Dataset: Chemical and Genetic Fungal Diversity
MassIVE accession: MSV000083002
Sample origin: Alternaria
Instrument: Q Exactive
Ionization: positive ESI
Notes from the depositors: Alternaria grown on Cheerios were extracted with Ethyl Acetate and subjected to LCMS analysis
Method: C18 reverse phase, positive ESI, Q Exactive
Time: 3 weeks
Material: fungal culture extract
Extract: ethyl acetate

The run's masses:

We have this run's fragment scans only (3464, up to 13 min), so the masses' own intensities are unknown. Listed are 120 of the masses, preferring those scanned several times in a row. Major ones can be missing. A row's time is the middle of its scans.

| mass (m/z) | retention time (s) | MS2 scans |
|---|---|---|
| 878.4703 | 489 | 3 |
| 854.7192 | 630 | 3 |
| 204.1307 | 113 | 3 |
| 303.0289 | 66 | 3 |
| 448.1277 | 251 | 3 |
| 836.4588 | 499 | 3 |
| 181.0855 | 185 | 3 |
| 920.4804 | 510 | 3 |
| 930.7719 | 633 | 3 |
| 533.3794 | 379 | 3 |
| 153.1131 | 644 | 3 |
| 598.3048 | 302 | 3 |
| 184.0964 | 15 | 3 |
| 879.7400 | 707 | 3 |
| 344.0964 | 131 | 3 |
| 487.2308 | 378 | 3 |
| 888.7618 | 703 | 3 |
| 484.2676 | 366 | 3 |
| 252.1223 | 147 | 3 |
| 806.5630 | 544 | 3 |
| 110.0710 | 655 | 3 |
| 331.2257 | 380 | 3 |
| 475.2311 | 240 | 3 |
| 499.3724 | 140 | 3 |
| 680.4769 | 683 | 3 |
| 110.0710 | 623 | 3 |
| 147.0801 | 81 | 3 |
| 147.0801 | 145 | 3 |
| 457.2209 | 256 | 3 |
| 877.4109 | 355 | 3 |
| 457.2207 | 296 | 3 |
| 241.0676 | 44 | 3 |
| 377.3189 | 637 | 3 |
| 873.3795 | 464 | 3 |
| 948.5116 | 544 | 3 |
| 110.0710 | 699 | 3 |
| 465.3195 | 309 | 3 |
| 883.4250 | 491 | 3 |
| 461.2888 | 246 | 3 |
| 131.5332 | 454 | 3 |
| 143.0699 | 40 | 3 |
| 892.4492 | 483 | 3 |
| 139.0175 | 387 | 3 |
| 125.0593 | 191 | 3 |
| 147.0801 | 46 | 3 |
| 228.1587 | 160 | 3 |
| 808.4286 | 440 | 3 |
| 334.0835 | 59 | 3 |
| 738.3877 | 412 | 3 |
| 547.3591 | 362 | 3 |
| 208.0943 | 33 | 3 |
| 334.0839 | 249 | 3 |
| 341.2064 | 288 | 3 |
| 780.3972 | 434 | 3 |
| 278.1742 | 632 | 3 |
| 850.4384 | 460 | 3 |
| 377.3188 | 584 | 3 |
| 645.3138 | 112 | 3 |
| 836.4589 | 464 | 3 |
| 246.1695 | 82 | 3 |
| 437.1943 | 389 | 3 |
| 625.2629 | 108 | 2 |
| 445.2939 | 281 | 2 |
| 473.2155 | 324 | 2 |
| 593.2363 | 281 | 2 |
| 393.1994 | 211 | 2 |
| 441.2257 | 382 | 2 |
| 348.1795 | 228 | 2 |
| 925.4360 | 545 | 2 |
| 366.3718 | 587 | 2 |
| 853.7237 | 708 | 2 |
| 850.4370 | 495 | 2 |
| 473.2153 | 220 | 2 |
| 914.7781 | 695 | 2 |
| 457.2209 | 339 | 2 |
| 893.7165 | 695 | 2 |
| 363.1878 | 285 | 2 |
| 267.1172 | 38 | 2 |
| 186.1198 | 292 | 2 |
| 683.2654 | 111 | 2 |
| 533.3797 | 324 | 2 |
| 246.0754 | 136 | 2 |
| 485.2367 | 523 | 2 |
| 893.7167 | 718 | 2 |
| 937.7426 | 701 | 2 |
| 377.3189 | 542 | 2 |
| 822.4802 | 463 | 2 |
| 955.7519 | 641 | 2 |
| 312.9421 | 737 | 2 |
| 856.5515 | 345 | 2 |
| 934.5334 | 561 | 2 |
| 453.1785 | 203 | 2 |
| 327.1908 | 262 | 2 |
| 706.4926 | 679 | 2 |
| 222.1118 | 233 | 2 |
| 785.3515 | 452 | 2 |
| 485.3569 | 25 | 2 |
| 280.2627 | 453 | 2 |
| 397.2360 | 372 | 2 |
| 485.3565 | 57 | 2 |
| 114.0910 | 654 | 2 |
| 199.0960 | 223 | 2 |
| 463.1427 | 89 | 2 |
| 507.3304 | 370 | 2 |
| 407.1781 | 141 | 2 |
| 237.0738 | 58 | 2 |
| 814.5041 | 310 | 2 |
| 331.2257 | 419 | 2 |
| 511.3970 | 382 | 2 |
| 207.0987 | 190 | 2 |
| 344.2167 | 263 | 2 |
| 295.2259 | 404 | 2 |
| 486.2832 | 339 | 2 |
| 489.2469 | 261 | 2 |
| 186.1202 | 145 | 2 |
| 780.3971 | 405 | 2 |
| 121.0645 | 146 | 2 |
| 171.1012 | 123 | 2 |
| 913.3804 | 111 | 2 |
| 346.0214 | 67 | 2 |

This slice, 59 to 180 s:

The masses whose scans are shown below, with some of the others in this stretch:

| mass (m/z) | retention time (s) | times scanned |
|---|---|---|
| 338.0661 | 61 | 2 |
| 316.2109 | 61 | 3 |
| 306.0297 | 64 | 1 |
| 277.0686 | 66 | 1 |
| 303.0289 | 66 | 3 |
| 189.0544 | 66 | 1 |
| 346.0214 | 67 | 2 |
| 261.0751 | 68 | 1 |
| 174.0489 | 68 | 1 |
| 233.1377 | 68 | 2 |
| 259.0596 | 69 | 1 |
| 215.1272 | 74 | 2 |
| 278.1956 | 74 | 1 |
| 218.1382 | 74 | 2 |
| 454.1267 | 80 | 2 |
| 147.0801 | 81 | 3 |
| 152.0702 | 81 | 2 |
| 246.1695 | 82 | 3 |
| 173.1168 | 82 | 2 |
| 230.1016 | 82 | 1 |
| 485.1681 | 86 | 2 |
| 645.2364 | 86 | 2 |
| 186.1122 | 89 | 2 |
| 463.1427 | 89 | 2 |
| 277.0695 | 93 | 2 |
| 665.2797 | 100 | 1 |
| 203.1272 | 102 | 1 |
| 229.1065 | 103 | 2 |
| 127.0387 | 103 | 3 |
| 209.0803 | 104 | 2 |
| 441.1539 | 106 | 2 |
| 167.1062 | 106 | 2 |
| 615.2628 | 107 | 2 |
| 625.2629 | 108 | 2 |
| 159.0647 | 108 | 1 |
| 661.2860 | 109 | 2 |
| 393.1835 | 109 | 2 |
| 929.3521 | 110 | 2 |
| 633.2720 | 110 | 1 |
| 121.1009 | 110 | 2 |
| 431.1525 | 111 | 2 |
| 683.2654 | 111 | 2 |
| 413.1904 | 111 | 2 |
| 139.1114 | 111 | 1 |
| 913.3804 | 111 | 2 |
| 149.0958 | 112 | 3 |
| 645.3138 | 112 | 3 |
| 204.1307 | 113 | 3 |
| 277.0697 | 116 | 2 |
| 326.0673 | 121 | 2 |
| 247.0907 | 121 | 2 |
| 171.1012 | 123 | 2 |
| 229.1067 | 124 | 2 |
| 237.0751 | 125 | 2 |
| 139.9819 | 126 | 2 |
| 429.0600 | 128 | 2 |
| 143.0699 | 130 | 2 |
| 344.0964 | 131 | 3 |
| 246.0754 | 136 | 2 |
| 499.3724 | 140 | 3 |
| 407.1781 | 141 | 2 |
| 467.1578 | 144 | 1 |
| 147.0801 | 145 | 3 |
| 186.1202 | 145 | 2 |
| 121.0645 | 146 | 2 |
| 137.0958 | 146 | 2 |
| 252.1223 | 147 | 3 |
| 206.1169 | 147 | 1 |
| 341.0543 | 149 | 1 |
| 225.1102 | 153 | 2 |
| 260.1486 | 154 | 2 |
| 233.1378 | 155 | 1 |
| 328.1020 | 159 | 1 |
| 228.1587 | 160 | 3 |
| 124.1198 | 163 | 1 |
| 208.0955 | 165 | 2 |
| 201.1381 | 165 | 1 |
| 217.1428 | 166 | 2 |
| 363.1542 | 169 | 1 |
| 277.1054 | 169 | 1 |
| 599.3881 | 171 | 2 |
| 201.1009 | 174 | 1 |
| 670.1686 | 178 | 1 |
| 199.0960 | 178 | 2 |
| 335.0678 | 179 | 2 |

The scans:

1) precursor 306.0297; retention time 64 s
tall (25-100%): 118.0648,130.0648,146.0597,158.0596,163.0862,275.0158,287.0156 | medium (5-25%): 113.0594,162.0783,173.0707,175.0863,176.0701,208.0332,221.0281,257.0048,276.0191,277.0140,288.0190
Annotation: No annotation.

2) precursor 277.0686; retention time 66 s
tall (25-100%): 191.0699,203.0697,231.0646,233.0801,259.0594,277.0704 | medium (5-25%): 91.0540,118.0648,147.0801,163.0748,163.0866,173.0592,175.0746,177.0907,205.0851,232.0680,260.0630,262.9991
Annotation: Ion formula C12H14NaO6+; adduct and structure open. Another ion of the same compound would help confirm this.

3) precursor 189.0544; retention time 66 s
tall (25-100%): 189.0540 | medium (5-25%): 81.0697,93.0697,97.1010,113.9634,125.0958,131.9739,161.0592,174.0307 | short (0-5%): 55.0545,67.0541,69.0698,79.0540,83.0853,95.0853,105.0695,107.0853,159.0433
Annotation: Ion formula probably C11H9O3+. May be an in-source fragment.

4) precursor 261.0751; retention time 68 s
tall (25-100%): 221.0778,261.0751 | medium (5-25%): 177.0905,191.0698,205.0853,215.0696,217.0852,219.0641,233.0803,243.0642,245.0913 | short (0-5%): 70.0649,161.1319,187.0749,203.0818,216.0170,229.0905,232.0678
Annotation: Ion formula C14H13O5+; adduct and structure open. Estimated probability 0.99.
Ranked candidates for C14H12O5 [M+H]+:
  COc1cc(O)c2c(=O)oc3c(c2c1)C(=O)CC3C, p=0.05
  1-deoxyrubralactone, COc1cc(O)c2c(=O)oc3c(c2c1)C(C)CC3=O, p=0.05
  6-hydroxy-2,3,8-trimethyl-4-oxochromene-5,7-dicarbaldehyde, Cc1oc2c(C)c(C=O)c(O)c(C=O)c2c(=O)c1C, p=0.04
  none of these, p=0.86
Fragment ions:
  261.0751 precursor
  243.0642 C14H11O4+ loss of H2O
  233.0803 C13H13O4+ loss of CO
  219.0641 C12H11O4+ loss of C2H2O
  217.0852 C13H13O3+ loss of CO2
  215.0696 C13H11O3+ loss of CH2O2
  205.0853 C12H13O3+ loss of C2O2
  191.0698 C11H11O3+ loss of C3H2O2
  187.0749 C12H11O2+ loss of C2H2O3
  177.0905 C11H13O2+ loss of C3O3

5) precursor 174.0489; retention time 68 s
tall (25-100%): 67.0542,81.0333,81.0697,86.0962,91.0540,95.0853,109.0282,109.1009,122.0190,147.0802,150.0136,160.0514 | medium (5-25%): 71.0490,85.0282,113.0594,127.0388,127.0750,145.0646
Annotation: Unknown.

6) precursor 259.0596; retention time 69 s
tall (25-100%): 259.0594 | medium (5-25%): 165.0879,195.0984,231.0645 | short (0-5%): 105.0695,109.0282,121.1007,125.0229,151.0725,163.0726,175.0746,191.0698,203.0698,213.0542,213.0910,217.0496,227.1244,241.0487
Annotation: Ion formula C14H11O5+; adduct and structure open. A better scan would help confirm this.

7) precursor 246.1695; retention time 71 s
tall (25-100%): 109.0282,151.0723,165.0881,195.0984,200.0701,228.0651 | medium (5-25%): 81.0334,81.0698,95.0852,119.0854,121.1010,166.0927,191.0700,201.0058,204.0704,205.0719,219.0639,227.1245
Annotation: Ion formula probably C12H24NO4+. A better scan would help confirm this. Much of the strong signal is not assigned to this ion.

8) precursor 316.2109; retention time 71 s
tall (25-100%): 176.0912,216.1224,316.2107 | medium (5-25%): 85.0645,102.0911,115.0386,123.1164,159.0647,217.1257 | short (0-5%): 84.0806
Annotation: Tentatively COC(=O)CCC(=O)OCCN1C(C)(C)CC(O)CC1(C)C (C16H29NO5, [M+H]+). Estimated probability 0.66.
Ranked candidates for C16H29NO5 [M+H]+:
  COC(=O)CCC(=O)OCCN1C(C)(C)CC(O)CC1(C)C, p=0.66
  C=C(CC(=O)OC)OOCCN1C(C)(C)CC(O)CC1(C)C, p=0.06
  COC(=O)CCC(=O)OCCN1C(C)(C)CCC(O)C1(C)C, p=0.03
  none of these, p=0.25
Fragment ions:
  316.2107 precursor
  216.1224 C10H18NO4+
  176.0912 C7H14NO4+
  159.0647 C7H11O4+
  123.1164 C9H15+
  115.0386 C5H7O3+
  102.0911 C5H12NO+
  85.0645 C5H9O+
  84.0806 C5H10N+

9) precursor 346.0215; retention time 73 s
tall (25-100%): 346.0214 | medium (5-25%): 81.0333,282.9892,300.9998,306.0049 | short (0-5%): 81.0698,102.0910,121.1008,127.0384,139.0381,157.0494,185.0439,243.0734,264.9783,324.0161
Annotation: Precursor loses CH3NO to 300.9998. Fragments with one fitting formula: 157.0494 C7H9O4+, 127.0384 C6H7O3+, 121.1008 C9H13+, 102.0910 C5H12NO+, 81.0698 C6H9+, 81.0333 C5H5O+.

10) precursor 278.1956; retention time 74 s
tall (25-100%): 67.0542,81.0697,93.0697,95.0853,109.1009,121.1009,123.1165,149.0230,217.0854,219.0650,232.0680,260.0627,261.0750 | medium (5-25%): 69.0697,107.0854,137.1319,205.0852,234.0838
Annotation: Ion formula probably C13H28NO5+. Another ion of the same compound would help confirm this. Estimated probability 0.72.
Fragment ions:
  137.1319 C10H17+
  123.1165 C9H15+
  121.1009 C9H13+
  109.1009 C8H13+
  107.0854 C8H11+
  95.0853 C7H11+
  93.0697 C7H9+
  81.0697 C6H9+
  69.0697 C5H9+
  67.0542 C5H7+

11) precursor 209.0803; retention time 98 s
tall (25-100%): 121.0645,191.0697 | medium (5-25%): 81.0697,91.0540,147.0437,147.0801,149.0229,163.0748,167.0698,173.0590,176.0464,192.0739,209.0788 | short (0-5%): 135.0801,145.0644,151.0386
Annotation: Ion formula C11H13O4+; adduct and structure open. Estimated probability 1.00.
Fragment ions:
  209.0788 precursor
  191.0697 C11H11O3+ loss of H2O
  176.0464 C10H8O3+•
  173.0590 C11H9O2+ loss of 2 H2O
  167.0698 C9H11O3+ loss of C2H2O
  163.0748 C10H11O2+ loss of CH2O2
  151.0386 C8H7O3+ loss of C3H6O
  149.0229 C8H5O3+ loss of C3H8O
  147.0801 C10H11O+ loss of CH2O3
  147.0437 C9H7O2+ loss of C2H6O2
  145.0644 C10H9O+ loss of CH2O2 + H2O
  135.0801 C9H11O+ loss of C2H2O3
  121.0645 C8H9O+ loss of C3H4O3
  91.0540 C7H7+
  81.0697 C6H9+

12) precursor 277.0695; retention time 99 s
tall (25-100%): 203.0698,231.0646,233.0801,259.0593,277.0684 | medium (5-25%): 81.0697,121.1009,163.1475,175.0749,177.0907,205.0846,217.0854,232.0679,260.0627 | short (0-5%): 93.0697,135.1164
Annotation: Likely formula C14H12O6 ([M+H]+, ion C14H13O6+). Estimated probability 0.96.
Fragment ions:
  277.0684 precursor
  259.0593 C14H11O5+ loss of H2O
  233.0801 C13H13O4+ loss of CO2
  231.0646 C13H11O4+ loss of CH2O2
  205.0846 C12H13O3+ loss of C2O3
  203.0698 C12H11O3+ loss of C2H2O3
  177.0907 C11H13O2+ loss of C3O4
  175.0749 C11H11O2+
  93.0697 C7H9+
  81.0697 C6H9+

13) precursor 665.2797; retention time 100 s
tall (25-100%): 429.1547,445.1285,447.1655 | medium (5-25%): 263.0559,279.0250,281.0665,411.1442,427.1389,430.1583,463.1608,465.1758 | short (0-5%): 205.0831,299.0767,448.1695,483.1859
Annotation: Formula candidates: C34H41N4O10+, score 0.09.

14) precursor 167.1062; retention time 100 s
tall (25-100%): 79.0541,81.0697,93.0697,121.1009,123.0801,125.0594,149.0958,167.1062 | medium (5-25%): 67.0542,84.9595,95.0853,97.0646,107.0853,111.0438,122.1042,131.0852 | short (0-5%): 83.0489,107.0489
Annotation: Ion formula C10H15O2+; adduct and structure open. Estimated probability 1.00.
Fragment ions:
  167.1062 precursor
  149.0958 C10H13O+ loss of H2O
  131.0852 C10H11+ loss of 2 H2O
  125.0594 C7H9O2+ loss of C3H6
  123.0801 C8H11O+ loss of C2H4O
  121.1009 C9H13+ loss of CH2O2
  111.0438 C6H7O2+ loss of C4H8
  107.0853 C8H11+ loss of C2H4O2
  107.0489 C7H7O+ loss of C3H8O
  97.0646 C6H9O+ loss of C4H6O
  95.0853 C7H11+ loss of C3H4O2
  93.0697 C7H9+ loss of C3H6O2
  83.0489 C5H7O+ loss of C5H8O
  81.0697 C6H9+ loss of C4H6O2
  79.0541 C6H7+ loss of C4H8O2
  67.0542 C5H7+

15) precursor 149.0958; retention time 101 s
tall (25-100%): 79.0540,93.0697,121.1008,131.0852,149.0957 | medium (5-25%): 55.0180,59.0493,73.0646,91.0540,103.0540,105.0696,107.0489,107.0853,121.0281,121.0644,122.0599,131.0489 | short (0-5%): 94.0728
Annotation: Ion formula C10H13O+; adduct and structure open. Estimated probability 1.00.
Fragment ions:
  149.0957 precursor
  131.0852 C10H11+ loss of H2O
  121.1008 C9H13+ loss of CO
  121.0644 C8H9O+ loss of C2H4
  107.0853 C8H11+ loss of C2H2O
  107.0489 C7H7O+ loss of C3H6
  105.0696 C8H9+ loss of C2H4O
  103.0540 C8H7+ loss of C2H6O
  93.0697 C7H9+ loss of C3H4O
  91.0540 C7H7+ loss of C3H6O
  79.0540 C6H7+ loss of C4H6O
  73.0646 C4H9O+ loss of C6H4
  59.0493 C3H7O+ loss of C7H6
  55.0180 C3H3O+ loss of C7H10

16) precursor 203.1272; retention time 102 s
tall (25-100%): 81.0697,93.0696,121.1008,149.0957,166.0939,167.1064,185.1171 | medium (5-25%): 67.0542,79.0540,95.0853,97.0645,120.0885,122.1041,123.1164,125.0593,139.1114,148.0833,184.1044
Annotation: Likely formula C10H18O4 ([M+H]+, ion C10H19O4+). Estimated probability 0.91.
Fragment ions:
  185.1171 C10H17O3+ loss of H2O
  167.1064 C10H15O2+ loss of 2 H2O
  149.0957 C10H13O+ loss of 3 H2O
  139.1114 C9H15O+ loss of CH2O2 + H2O
  125.0593 C7H9O2+
  123.1164 C9H15+ loss of CH4O4
  121.1008 C9H13+
  97.0645 C6H9O+
  95.0853 C7H11+
  93.0696 C7H9+
  81.0697 C6H9+
  79.0540 C6H7+
  67.0542 C5H7+

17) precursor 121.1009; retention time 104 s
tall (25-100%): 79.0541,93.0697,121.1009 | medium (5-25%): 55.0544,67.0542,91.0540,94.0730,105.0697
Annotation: Ion formula C9H13+; adduct and structure open. Estimated probability 1.00.
Fragment ions:
  121.1009 precursor
  105.0697 C8H9+ loss of CH4
  93.0697 C7H9+ loss of C2H4
  91.0540 C7H7+ loss of C2H6
  79.0541 C6H7+ loss of C3H6
  67.0542 C5H7+ loss of C4H6
  55.0544 C4H7+ loss of C5H6

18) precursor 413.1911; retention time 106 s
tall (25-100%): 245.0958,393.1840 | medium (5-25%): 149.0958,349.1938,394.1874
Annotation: Precursor loses HF to 393.1840. Fragments with one fitting formula: 149.0958 C10H13O+.

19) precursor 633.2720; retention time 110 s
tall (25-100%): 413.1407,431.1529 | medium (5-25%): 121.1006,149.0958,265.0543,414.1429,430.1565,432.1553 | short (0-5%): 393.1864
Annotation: Fragments with one fitting formula: 149.0958 C10H13O+, 121.1006 C9H13+.

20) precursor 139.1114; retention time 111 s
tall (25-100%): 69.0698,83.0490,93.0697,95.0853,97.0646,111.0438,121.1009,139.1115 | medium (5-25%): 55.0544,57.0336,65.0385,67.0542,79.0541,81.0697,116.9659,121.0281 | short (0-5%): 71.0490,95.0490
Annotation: Ion formula C9H15O+; adduct and structure open. Estimated probability 0.99.
Fragment ions:
  139.1115 precursor
  121.1009 C9H13+ loss of H2O
  97.0646 C6H9O+ loss of C3H6
  95.0853 C7H11+ loss of C2H4O
  95.0490 C6H7O+ loss of C3H8
  93.0697 C7H9+ loss of C2H6O
  83.0490 C5H7O+ loss of C4H8
  81.0697 C6H9+ loss of C3H6O
  79.0541 C6H7+ loss of C3H8O
  71.0490 C4H7O+ loss of C5H8
  69.0698 C5H9+ loss of C4H6O
  67.0542 C5H7+ loss of C4H8O
  65.0385 C5H5+ loss of C4H10O
  57.0336 C3H5O+ loss of C6H10
  55.0544 C4H7+ loss of C5H8O

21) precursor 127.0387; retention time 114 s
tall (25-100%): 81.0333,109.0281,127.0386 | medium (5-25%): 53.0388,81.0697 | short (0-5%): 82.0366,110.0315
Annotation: Ion formula C6H7O3+; adduct and structure open. Estimated probability 1.00.
Fragment ions:
  127.0386 precursor
  109.0281 C6H5O2+ loss of H2O
  81.0333 C5H5O+ loss of CH2O2
  53.0388 C4H5+ loss of C2H2O3

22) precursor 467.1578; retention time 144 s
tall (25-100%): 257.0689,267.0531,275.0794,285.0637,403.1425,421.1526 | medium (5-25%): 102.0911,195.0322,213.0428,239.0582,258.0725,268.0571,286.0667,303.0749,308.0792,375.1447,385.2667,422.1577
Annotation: Precursor loses CH2O2 to 421.1526, CH2O2 + H2O to 403.1425. Formula candidates: C20H27N4O7S+, score 0.50. If right, neutral C20H26N4O7S, [M+H]+. Assuming C20H27N4O7S+: fragments: 421.1526 C19H25N4O5S+, 403.1425 C19H23N4O4S+, 308.0792 C11H18NO7S+, 285.0637 C10H13N4O4S+, 275.0794 C9H15N4O4S+, 102.0911 C5H12NO+.

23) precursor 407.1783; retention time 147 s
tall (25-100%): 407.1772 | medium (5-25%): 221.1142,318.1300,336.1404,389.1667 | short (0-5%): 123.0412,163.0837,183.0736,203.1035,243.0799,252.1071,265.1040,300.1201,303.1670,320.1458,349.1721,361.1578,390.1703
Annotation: Ion formula probably C18H28N2NaO7+. Another ion of the same compound would help confirm this. Estimated probability 0.50.
Fragment ions:
  407.1772 precursor
  389.1667 C18H26N2NaO6+ loss of H2O
  349.1721 C16H26N2NaO5+ loss of C2H2O2
  336.1404 C15H23NNaO6+ loss of C3H5NO
  320.1458 C15H23NNaO5+ loss of C3H5NO2
  318.1300 C15H21NNaO5+ loss of C3H7NO2
  303.1670 C15H24N2NaO3+
  300.1201 C15H19NNaO4+
  265.1040 C12H18NaO5+
  252.1071 C9H18NO7+
  221.1142 C11H18NaO3+
  203.1035 C11H16NaO2+
  183.0736 C6H12N2NaO3+
  163.0837 C7H12N2NaO+
  123.0412 C5H8NaO2+

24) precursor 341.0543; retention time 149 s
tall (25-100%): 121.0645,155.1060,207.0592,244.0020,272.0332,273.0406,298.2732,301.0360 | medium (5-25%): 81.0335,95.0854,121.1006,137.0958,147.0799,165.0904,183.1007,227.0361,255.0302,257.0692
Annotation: Fragments with one fitting formula: 155.1060 C9H15O2+, 137.0958 C9H13O+, 121.1006 C9H13+, 121.0645 C8H9O+, 95.0854 C7H11+, 81.0335 C5H5O+. Formula candidates: C12H13N4O6S+, score 0.38.

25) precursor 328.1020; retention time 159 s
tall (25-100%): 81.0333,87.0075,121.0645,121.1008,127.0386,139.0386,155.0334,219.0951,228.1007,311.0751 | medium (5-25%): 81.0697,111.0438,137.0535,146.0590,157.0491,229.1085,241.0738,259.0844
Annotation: Ion formula C14H18NO8+; adduct and structure open. A better scan would help confirm this. Estimated probability 0.93.
Fragment ions:
  311.0751 C14H15O8+ loss of NH3
  157.0491 C7H9O4+
  155.0334 C7H7O4+
  139.0386 C7H7O3+
  127.0386 C6H7O3+
  121.1008 C9H13+
  121.0645 C8H9O+
  111.0438 C6H7O2+
  87.0075 C3H3O3+
  81.0697 C6H9+
  81.0333 C5H5O+

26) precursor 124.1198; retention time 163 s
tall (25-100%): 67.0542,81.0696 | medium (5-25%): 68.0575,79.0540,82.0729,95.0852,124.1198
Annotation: Ion formula C9H15+; adduct and structure open. What was isolated is the M+1 isotope of that ion. Estimated probability 0.98.

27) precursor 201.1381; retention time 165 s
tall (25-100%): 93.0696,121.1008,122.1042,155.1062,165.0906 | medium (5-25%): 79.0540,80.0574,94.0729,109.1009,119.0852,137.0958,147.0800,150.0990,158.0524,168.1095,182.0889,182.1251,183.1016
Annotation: Fragments with one fitting formula: 121.1008 C9H13+, 119.0852 C9H11+, 93.0696 C7H9+, 79.0540 C6H7+.

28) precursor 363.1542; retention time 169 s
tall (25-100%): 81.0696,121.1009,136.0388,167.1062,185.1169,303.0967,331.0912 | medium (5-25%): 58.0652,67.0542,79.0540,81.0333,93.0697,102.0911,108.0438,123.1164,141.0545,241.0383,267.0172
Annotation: Fragments with one fitting formula: 141.0545 C7H9O3+, 123.1164 C9H15+, 121.1009 C9H13+, 108.0438 C6H6NO+, 102.0911 C5H12NO+, 93.0697 C7H9+, 81.0696 C6H9+, 81.0333 C5H5O+, 79.0540 C6H7+, 67.0542 C5H7+, 58.0652 C3H8N+.

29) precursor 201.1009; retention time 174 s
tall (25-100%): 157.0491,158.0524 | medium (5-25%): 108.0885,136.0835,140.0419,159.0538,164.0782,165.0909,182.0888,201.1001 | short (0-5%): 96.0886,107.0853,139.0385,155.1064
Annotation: Fragments with one fitting formula: 157.0491 C7H9O4+.

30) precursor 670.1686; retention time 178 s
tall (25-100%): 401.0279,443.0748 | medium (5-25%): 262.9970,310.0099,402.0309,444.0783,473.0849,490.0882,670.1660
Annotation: Formula candidates: C39H28NO10+, score 0.31.

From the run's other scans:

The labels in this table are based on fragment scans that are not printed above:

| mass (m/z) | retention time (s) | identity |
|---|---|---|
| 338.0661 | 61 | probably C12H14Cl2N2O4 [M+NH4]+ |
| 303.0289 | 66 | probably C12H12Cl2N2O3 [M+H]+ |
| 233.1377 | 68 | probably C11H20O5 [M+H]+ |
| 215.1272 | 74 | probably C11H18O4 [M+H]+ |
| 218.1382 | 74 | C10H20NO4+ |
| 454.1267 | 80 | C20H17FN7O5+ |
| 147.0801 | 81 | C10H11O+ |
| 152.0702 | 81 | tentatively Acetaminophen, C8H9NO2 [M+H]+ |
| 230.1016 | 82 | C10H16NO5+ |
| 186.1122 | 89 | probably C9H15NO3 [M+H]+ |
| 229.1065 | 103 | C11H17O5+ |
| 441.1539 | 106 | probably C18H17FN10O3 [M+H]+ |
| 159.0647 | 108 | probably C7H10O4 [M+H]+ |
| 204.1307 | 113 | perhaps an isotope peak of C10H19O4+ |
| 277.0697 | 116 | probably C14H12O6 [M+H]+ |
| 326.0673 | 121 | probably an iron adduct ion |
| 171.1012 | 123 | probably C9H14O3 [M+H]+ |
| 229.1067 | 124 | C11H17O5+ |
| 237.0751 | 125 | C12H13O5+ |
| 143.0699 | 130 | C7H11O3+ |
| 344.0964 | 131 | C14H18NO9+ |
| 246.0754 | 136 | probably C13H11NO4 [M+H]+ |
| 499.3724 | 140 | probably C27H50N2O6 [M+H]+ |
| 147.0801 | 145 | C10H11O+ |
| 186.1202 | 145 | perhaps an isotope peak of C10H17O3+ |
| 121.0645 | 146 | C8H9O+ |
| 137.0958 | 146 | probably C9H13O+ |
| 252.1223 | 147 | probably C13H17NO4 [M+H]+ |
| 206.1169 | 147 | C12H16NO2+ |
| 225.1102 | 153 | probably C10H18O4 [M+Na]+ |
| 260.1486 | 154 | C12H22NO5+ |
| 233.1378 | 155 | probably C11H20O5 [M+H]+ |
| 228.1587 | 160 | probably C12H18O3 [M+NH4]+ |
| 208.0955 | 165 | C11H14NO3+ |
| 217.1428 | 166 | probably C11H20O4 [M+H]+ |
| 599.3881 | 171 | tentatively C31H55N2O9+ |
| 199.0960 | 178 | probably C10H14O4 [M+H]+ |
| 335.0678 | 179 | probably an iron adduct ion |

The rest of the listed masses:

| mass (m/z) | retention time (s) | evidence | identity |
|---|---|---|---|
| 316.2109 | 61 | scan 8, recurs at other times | tentatively COC(=O)CCC(=O)OCCN1C(C)(C)CC(O)CC1(C)C, C16H29NO5 [M+H]+, usually a lab contaminant (perhaps background, or a peak's tail) |
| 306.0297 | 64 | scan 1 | not assigned |
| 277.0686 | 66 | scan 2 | probably C12H14NaO6+ |
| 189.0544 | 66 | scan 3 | tentatively C11H9O3+ |
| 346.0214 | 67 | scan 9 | not assigned |
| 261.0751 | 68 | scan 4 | C14H13O5+ |
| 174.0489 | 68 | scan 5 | not assigned |
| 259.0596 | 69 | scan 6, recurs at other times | probably C14H11O5+ (perhaps background, or a peak's tail) |
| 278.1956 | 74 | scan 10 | tentatively C13H28NO5+ |
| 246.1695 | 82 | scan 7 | tentatively C12H24NO4+ (the spectrum may be mixed) |
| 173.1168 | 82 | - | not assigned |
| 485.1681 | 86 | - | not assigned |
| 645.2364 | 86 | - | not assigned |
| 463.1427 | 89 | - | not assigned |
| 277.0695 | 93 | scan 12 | probably C14H12O6 [M+H]+ |
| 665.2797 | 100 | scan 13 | not assigned |
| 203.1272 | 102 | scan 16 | probably C10H18O4 [M+H]+ |
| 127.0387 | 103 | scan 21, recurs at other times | C6H7O3+ (perhaps background, or a peak's tail) |
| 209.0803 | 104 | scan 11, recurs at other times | C11H13O4+ (perhaps background, or a peak's tail) |
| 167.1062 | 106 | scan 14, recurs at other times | C10H15O2+ (perhaps background, or a peak's tail) |
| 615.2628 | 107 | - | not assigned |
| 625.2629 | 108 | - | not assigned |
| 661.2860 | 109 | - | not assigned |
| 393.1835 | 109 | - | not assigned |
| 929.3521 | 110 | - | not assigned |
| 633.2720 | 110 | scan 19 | not assigned |
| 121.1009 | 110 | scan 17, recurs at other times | C9H13+ (perhaps background, or a peak's tail) |
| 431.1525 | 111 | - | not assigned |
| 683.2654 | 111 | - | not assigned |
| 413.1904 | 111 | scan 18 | not assigned |
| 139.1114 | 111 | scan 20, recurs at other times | C9H15O+ (perhaps background, or a peak's tail) |
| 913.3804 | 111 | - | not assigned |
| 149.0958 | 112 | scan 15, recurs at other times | C10H13O+ (perhaps background, or a peak's tail) |
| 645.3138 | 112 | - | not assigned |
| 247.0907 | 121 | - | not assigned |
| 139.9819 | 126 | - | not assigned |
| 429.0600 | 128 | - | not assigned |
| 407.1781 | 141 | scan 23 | tentatively C18H28N2NaO7+ |
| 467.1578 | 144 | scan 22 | not assigned |
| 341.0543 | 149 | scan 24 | not assigned |
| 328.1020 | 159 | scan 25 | probably C14H18NO8+ |
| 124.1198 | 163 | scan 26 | perhaps an isotope peak of C9H15+ |
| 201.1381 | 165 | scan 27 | not assigned |
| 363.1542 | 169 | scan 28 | not assigned |
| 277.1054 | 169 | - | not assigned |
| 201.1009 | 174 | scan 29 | not assigned |
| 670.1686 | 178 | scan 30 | not assigned |